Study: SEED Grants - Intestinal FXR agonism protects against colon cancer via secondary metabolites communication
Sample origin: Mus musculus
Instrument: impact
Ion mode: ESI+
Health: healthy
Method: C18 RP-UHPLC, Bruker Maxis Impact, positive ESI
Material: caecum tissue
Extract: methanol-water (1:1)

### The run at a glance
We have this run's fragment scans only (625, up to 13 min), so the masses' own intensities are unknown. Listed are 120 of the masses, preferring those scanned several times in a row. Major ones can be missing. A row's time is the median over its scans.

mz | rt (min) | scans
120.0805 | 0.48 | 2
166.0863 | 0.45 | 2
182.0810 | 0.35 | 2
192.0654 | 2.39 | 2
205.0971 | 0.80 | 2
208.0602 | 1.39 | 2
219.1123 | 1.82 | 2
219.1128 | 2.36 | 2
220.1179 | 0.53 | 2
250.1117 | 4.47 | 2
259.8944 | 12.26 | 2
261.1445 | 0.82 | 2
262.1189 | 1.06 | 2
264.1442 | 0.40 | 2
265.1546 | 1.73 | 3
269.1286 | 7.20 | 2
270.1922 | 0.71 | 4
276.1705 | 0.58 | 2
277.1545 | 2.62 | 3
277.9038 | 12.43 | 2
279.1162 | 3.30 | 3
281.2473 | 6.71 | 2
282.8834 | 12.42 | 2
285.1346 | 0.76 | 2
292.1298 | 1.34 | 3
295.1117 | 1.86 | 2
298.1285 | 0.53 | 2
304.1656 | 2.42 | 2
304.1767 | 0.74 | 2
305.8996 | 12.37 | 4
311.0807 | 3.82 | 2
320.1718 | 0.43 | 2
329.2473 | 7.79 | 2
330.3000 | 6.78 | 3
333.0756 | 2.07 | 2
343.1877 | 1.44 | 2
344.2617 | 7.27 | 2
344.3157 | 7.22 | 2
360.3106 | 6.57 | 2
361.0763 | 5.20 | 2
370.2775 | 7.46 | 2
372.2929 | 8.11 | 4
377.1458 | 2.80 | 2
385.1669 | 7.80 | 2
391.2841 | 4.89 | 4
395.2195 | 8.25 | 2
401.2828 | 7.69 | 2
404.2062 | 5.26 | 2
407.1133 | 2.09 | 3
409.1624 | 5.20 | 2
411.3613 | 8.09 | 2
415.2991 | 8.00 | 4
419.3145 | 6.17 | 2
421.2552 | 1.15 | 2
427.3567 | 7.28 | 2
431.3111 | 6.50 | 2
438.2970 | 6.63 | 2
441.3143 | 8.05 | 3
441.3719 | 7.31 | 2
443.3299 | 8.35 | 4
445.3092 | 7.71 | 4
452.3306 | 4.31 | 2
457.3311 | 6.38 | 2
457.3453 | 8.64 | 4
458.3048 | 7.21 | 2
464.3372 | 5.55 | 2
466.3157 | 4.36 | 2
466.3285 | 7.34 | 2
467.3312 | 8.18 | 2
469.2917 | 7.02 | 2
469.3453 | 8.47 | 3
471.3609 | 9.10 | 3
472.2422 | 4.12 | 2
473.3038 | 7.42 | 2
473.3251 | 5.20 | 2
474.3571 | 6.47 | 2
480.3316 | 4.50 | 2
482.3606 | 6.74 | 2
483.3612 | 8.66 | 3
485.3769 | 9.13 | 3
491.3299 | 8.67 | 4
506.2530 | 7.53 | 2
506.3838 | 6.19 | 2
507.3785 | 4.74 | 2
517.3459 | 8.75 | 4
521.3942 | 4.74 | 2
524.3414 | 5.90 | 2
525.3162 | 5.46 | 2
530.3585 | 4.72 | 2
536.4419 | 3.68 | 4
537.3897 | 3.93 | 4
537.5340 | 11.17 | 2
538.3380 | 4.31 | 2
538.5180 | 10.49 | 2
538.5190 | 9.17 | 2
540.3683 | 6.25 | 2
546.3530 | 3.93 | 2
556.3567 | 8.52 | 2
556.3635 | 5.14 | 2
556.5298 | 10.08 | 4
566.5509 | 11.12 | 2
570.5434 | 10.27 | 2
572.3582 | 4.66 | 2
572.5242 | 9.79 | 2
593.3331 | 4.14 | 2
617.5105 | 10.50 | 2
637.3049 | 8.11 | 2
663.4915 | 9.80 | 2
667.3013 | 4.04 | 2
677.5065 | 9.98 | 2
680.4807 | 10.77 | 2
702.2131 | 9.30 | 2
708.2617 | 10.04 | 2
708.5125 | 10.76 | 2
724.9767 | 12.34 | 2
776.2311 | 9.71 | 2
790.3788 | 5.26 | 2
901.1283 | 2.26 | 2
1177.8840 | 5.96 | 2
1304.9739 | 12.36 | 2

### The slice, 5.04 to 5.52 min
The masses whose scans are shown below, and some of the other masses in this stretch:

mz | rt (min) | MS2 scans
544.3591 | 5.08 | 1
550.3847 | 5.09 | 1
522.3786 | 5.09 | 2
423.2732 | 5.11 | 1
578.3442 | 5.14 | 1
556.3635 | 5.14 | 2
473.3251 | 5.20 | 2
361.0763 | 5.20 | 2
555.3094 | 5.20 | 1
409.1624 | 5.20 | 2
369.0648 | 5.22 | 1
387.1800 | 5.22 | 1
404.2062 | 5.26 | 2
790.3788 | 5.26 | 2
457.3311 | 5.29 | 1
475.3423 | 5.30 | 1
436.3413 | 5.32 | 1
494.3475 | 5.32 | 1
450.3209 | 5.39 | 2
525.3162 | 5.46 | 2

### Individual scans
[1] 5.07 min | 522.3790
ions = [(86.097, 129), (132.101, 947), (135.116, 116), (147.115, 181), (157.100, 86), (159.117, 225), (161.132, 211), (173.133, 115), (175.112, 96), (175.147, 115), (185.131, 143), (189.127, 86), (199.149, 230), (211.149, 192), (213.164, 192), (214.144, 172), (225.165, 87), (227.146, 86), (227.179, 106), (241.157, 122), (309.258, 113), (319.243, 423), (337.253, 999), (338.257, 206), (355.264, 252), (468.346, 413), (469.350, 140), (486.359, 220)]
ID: The ion is C30H52NO6+. A better scan would help confirm this.

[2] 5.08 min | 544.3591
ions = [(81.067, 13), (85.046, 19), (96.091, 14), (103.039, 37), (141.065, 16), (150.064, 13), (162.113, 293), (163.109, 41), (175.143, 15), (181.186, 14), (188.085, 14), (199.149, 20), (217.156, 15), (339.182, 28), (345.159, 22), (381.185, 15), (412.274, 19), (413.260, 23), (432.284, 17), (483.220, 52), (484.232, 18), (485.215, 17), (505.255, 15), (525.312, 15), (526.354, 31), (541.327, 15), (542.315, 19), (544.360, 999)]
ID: [M+Na]+ of C30H51NO6; probably Leucocholic acid, CC(C)CC(NC(=O)CCC(C)C1CCC2C3C(O)CC4CC(O)CCC4(C)C3CC(O)C12C)C(=O)O or a near isomer. Another ion of the same compound would help confirm this.
Peaks:
- 103.039 C4H7O3+
- 162.113 C7H16NO3+
- 163.109 C9H16NaO+
- 199.149 C15H19+
- 217.156 C13H22NaO+
- 544.360 C30H51NNaO6+ precursor

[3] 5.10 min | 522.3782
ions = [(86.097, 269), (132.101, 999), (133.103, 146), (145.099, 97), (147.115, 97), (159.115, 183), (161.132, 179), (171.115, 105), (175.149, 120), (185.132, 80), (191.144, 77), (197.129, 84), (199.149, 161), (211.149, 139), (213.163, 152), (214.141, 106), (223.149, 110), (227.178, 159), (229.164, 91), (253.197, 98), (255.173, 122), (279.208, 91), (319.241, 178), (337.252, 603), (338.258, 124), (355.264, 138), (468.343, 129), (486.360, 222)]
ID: Comes out with scan 2, and the two masses fit one molecule, C30H51NO6, as [M+Na]+ there and [M+H]+ here. So this ion is probably C30H52NO6+.

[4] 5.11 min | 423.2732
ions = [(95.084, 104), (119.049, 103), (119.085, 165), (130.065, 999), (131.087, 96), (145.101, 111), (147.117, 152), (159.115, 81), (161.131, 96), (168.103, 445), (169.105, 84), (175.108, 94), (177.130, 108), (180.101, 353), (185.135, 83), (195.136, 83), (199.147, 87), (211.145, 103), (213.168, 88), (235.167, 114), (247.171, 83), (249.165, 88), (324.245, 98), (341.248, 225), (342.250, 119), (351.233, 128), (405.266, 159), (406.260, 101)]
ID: Best ion formula, uncertain: C24H39O6+. Some main peaks are unassigned, so the spectrum may be mixed.

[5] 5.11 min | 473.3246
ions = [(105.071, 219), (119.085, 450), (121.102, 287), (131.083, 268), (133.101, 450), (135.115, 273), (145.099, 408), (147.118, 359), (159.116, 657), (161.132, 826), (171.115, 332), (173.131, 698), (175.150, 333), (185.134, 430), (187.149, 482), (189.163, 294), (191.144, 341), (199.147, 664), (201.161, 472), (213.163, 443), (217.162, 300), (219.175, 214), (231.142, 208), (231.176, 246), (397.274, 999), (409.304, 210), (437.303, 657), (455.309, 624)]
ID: The ion is C29H45O5+. A better scan would help confirm this.

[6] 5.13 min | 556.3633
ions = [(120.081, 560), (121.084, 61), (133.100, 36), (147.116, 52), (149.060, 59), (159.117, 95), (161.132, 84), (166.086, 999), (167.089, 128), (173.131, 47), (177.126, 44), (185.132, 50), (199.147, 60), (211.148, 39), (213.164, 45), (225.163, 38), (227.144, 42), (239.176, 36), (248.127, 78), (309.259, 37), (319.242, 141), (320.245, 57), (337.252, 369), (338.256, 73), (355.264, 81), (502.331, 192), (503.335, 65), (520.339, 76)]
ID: [M+H]+ of C33H49NO6: Phe-CA, CC(CCC(=O)NC(Cc1ccccc1)C(=O)O)C1CCC2C3C(O)CC4CC(O)CCC4(C)C3CC(O)C12C, or an isomer much like it. Likely class: Steroids and steroid derivatives.
Chance of each structure for C33H49NO6 [M+H]+:
- Phe-CA, CC(CCC(=O)NC(Cc1ccccc1)C(=O)O)C1CCC2C3C(O)CC4CC(O)CCC4(C)C3CC(O)C12C 0.10
- Phe-gMCA, CC(CCC(=O)NC(Cc1ccccc1)C(=O)O)C1CCC2C3C(O)C(O)C4CC(O)CCC4(C)C3CCC12C (in silico) 0.03
- something else 0.87
Peaks:
- 120.081 C8H10N+
- 147.116 C11H15+
- 149.060 C9H9O2+
- 159.117 C12H15+
- 161.132 C12H17+
- 166.086 C9H12NO2+
- 177.126 C12H17O+
- 185.132 C14H17+
- 199.147 C15H19+
- 213.164 C16H21+
- 248.127 C14H18NO3+
- 319.242 C24H31+
- 337.252 C24H33O+
- 502.331 C33H44NO3+ (loss of 3 H2O)
- 520.339 C33H46NO4+ (loss of 2 H2O)

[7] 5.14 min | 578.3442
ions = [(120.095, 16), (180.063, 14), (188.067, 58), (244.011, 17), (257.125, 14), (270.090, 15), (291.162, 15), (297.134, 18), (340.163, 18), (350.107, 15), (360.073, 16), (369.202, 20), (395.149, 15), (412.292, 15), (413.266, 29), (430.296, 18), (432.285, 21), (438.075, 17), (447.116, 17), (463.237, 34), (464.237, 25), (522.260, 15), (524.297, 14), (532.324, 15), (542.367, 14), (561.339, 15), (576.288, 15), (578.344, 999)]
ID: Appears at about the same time as scan 6, and the two masses fit one molecule, C33H49NO6, as [M+H]+ there and [M+Na]+ here. The ion is then C33H49NNaO6+.

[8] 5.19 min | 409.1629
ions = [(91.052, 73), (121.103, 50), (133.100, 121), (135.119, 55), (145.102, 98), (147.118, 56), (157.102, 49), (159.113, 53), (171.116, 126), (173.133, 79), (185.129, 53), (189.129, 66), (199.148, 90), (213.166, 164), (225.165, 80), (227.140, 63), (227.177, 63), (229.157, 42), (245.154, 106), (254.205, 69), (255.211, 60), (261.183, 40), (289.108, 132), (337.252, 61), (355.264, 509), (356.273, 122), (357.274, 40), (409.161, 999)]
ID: Best ion formula, uncertain: C22H26NaO6+. A better scan would help confirm this.

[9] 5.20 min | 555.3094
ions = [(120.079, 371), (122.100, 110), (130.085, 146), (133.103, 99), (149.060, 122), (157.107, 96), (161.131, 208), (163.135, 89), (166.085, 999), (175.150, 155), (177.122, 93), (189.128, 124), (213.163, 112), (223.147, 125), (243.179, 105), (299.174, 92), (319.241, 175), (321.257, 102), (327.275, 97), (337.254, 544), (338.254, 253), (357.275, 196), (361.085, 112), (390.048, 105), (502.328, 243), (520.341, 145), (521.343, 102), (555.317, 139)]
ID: Best ion formula, uncertain: C28H47N2O7S+.

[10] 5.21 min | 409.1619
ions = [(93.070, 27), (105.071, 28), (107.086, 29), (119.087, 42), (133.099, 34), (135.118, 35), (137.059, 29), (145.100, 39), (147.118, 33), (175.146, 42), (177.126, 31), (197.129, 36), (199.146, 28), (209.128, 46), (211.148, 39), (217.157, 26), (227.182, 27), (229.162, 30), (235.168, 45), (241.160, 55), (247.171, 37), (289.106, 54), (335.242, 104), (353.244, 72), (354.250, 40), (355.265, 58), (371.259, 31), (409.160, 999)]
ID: Best ion formula, uncertain: C22H26NaO6+.

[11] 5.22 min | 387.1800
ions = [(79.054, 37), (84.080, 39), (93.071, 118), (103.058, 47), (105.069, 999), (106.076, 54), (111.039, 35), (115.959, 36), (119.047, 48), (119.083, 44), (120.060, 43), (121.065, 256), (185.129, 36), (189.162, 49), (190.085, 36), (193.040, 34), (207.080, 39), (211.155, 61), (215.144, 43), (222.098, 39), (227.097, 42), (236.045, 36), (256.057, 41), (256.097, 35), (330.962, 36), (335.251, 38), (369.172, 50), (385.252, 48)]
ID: Tentatively Cc1ccc(C2OC3COC(c4ccc(C)cc4)OC3C(C(O)CO)O2)cc1 (C22H26O6, [M+H]+).
Chance of each structure for C22H26O6 [M+H]+:
- Cc1ccc(C2OC3COC(c4ccc(C)cc4)OC3C(C(O)CO)O2)cc1 0.67
- Cc1cccc(C2OC3COC(c4cccc(C)c4)OC3C(C(O)CO)O2)c1 0.06
- Cc1ccc(C2OC3COC(c4ccccc4C)OC3C(C(O)CO)O2)cc1 0.05
- something else 0.22
Peaks:
- 93.071 C7H9+
- 105.069 C8H9+
- 121.065 C8H9O+

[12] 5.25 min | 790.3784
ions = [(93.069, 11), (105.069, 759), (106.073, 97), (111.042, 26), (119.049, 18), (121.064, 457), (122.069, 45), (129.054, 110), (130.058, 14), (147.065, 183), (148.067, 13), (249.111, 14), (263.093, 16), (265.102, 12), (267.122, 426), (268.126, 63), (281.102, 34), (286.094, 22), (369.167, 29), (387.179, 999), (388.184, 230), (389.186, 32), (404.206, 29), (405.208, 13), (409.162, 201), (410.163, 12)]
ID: Appears at about the same time as scan 11, and the two masses fit one molecule, C22H26O6, as [M+H]+ there and [2M+NH4]+ here. So this ion is probably C44H56NO12+.
Peaks:
- 105.069 C8H9+
- 121.064 C8H9O+
- 129.054 C6H9O3+
- 147.065 C6H11O4+
- 267.122 C14H19O5+
- 387.179 C22H27O6+

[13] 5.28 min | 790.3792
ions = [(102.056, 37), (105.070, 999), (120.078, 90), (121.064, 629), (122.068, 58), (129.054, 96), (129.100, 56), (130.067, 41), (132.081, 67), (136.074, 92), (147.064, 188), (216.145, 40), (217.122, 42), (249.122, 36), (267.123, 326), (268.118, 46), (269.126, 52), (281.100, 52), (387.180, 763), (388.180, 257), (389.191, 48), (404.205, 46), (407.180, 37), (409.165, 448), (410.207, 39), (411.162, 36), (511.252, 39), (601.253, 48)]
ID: Elutes with scan 11, and together they fit one molecule, C22H26O6, as [M+H]+ there and [2M+NH4]+ here. Tentatively Cc1ccc(C2OC3COC(c4ccc(C)cc4)OC3C(C(O)CO)O2)cc1 (C22H26O6, [2M+NH4]+). Another ion of the same compound would help confirm this.
Peaks:
- 105.070 C8H9+
- 121.064 C8H9O+
- 129.054 C6H9O3+
- 132.081 C9H10N+
- 147.064 C6H11O4+
- 217.122 C14H17O2+
- 267.123 C14H19O5+
- 268.118 C13H18NO5+
- 387.180 C22H27O6+
- 389.191 C29H25O+
- 404.205 C22H30NO6+
- 409.165 C24H25O6+

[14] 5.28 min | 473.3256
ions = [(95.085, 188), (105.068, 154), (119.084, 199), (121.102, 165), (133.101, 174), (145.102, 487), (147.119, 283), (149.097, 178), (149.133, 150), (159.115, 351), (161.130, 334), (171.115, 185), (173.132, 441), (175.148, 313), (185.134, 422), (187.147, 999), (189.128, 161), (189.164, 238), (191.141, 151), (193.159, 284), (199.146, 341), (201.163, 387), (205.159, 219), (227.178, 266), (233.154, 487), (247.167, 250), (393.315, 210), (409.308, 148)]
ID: C29H45O5+; most likely C29H44O5 as [M+H]+. No structure assigned.
Peaks:
- 95.085 C7H11+
- 133.101 C10H13+
- 149.097 C10H13O+
- 149.133 C11H17+
- 173.132 C13H17+
- 175.148 C13H19+
- 187.147 C14H19+
- 189.128 C13H17O+
- 189.164 C14H21+
- 201.163 C15H21+
- 205.159 C14H21O+
- 227.178 C17H23+
- 233.154 C15H21O2+
- 393.315 C28H41O+ (loss of CH4O4)
- 409.308 C28H41O2+ (loss of CH2O2 + H2O)

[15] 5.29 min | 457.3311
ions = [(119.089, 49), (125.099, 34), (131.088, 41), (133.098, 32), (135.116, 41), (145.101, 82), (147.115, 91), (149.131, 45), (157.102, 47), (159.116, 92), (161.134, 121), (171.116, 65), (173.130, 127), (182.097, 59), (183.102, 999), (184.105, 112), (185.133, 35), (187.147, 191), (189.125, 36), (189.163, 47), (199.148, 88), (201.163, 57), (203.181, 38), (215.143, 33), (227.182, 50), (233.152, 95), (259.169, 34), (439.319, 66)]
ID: The ion is C29H45O4+. A better scan would help confirm this.
Peaks:
- 135.116 C10H15+
- 145.101 C11H13+
- 149.131 C11H17+
- 157.102 C12H13+
- 159.116 C12H15+
- 171.116 C13H15+
- 183.102 C10H15O3+
- 187.147 C14H19+
- 189.163 C14H21+
- 199.148 C15H19+
- 201.163 C15H21+
- 439.319 C29H43O3+ (loss of H2O)

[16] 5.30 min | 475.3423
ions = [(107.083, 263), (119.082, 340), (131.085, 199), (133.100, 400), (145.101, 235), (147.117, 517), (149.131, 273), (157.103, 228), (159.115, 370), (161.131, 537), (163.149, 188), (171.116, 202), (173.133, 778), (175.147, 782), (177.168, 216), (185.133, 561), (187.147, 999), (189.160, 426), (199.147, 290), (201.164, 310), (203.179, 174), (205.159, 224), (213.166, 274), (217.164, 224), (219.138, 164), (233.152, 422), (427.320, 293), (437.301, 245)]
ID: Best ion formula, uncertain: C29H47O5+. Another ion of the same compound would help confirm this.

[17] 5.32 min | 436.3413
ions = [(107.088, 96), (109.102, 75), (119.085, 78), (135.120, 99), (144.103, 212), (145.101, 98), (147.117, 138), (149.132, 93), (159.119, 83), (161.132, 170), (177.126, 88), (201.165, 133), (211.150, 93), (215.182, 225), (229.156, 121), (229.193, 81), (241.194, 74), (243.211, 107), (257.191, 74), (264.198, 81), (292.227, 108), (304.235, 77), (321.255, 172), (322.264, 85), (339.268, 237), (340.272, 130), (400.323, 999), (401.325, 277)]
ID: The ion is C26H46NO4+. A better scan would help confirm this.

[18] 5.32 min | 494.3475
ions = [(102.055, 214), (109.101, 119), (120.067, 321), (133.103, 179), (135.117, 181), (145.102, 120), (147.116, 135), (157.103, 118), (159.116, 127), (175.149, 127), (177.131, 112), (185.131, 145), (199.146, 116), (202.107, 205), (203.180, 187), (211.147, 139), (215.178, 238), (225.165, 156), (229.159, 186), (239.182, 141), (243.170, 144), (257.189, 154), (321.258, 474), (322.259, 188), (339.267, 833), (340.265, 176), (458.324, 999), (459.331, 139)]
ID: The ion is C28H48NO6+. A better scan would help confirm this.

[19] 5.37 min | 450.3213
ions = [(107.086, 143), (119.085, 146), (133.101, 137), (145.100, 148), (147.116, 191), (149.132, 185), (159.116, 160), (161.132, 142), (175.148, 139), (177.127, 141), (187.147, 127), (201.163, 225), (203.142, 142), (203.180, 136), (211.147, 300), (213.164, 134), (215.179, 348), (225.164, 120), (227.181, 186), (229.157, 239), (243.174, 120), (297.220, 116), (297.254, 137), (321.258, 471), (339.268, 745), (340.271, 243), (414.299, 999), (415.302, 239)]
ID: [M+H]+ of C26H43NO5, probably Glycoursodeoxycholic acid, CC(CCC(=O)NCC(=O)O)C1CCC2C3C(O)CC4CC(O)CCC4(C)C3CCC12C. Likely class: Steroids and steroid derivatives.
Chance of each structure for C26H43NO5 [M+H]+:
- Glycoursodeoxycholic acid, CC(CCC(=O)NCC(=O)O)C1CCC2C3C(O)CC4CC(O)CCC4(C)C3CCC12C 0.82
- glycodeoxycholic acid, CC(CCC(=O)NCC(=O)O)C1CCC2C3CCC4CC(O)CCC4(C)C3CC(O)C12C 0.03
- something else 0.15
Peaks:
- 107.086 C8H11+
- 119.085 C9H11+
- 133.101 C10H13+
- 147.116 C11H15+
- 149.132 C11H17+
- 159.116 C12H15+
- 161.132 C12H17+
- 175.148 C13H19+
- 177.127 C12H17O+
- 201.163 C15H21+
- 203.142 C14H19O+
- 213.164 C16H21+
- 215.179 C16H23+
- 225.164 C17H21+
- 229.157 C16H21O+
- 243.174 C17H23O+
- 321.258 C24H33+
- 339.268 C24H35O+
- 414.299 C26H40NO3+ (loss of 2 H2O)

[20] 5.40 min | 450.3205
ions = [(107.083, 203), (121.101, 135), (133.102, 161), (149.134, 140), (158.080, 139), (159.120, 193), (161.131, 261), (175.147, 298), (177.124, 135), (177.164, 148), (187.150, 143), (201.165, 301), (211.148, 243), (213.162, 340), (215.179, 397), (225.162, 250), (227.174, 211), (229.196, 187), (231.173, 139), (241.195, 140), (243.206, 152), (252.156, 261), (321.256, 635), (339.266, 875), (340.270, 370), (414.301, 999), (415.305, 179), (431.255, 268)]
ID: The ion is C26H44NO5+. A better scan would help confirm this.

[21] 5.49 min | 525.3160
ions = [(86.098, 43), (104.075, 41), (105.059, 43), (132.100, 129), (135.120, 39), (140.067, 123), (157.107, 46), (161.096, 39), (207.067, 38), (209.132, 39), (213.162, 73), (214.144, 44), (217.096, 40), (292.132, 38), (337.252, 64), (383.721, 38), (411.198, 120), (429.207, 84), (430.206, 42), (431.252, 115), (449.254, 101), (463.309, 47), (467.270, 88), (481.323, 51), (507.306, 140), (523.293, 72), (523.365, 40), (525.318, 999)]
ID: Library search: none. No formula scored well. Losses from the precursor: H2O to 507.306.

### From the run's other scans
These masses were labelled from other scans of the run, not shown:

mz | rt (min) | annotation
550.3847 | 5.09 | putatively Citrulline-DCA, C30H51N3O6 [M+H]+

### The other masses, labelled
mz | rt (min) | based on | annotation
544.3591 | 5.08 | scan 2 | likely Leucocholic acid or an isomer, C30H51NO6 [M+Na]+
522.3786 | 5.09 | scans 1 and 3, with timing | probably [M+H]+ of the molecule that gives 544.3591 (likely Leucocholic acid or an isomer)
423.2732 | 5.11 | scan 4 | tentatively C24H39O6+ (the spectrum may be mixed)
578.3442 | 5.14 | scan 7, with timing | probably [M+Na]+ of the molecule that gives 556.3635 (Phe-CA or an isomer)
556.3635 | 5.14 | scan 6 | Phe-CA or an isomer, C33H49NO6 [M+H]+
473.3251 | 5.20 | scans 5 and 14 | probably C29H44O5 [M+H]+
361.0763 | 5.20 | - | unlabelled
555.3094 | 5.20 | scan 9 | tentatively C28H47N2O7S+
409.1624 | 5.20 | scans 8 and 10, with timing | probably [M+Na]+ of the molecule that gives 387.1800 (C22H26O6)
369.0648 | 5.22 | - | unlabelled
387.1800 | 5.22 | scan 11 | tentatively Cc1ccc(C2OC3COC(c4ccc(C)cc4)OC3C(C(O)CO)O2)cc1, C22H26O6 [M+H]+
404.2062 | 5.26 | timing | probably [M+NH4]+ of the molecule that gives 387.1800 (C22H26O6)
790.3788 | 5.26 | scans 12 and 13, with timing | probably [2M+NH4]+ of the molecule that gives 387.1800 (C22H26O6)
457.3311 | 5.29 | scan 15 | probably C29H45O4+
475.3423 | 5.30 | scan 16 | tentatively C29H47O5+
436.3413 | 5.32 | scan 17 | probably C26H46NO4+
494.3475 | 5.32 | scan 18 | probably C28H48NO6+
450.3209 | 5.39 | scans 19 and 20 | likely Glycoursodeoxycholic acid, C26H43NO5 [M+H]+
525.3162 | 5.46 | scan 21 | unlabelled

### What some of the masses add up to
- At 5.08 min, 2 masses probably come from one molecule, likely Leucocholic acid or an isomer (C30H51NO6): 544.3591 [M+Na]+ and 522.3786 [M+H]+.
- At 5.14 min, 2 masses probably come from one molecule, Phe-CA or an isomer (C33H49NO6): 556.3635 [M+H]+ and 578.3442 [M+Na]+.
- At 5.22 min, 4 masses probably come from one molecule, tentatively Cc1ccc(C2OC3COC(c4ccc(C)cc4)OC3C(C(O)CO)O2)cc1 (C22H26O6): 387.1800 [M+H]+, 409.1624 [M+Na]+, 404.2062 [M+NH4]+ and 790.3788 [2M+NH4]+.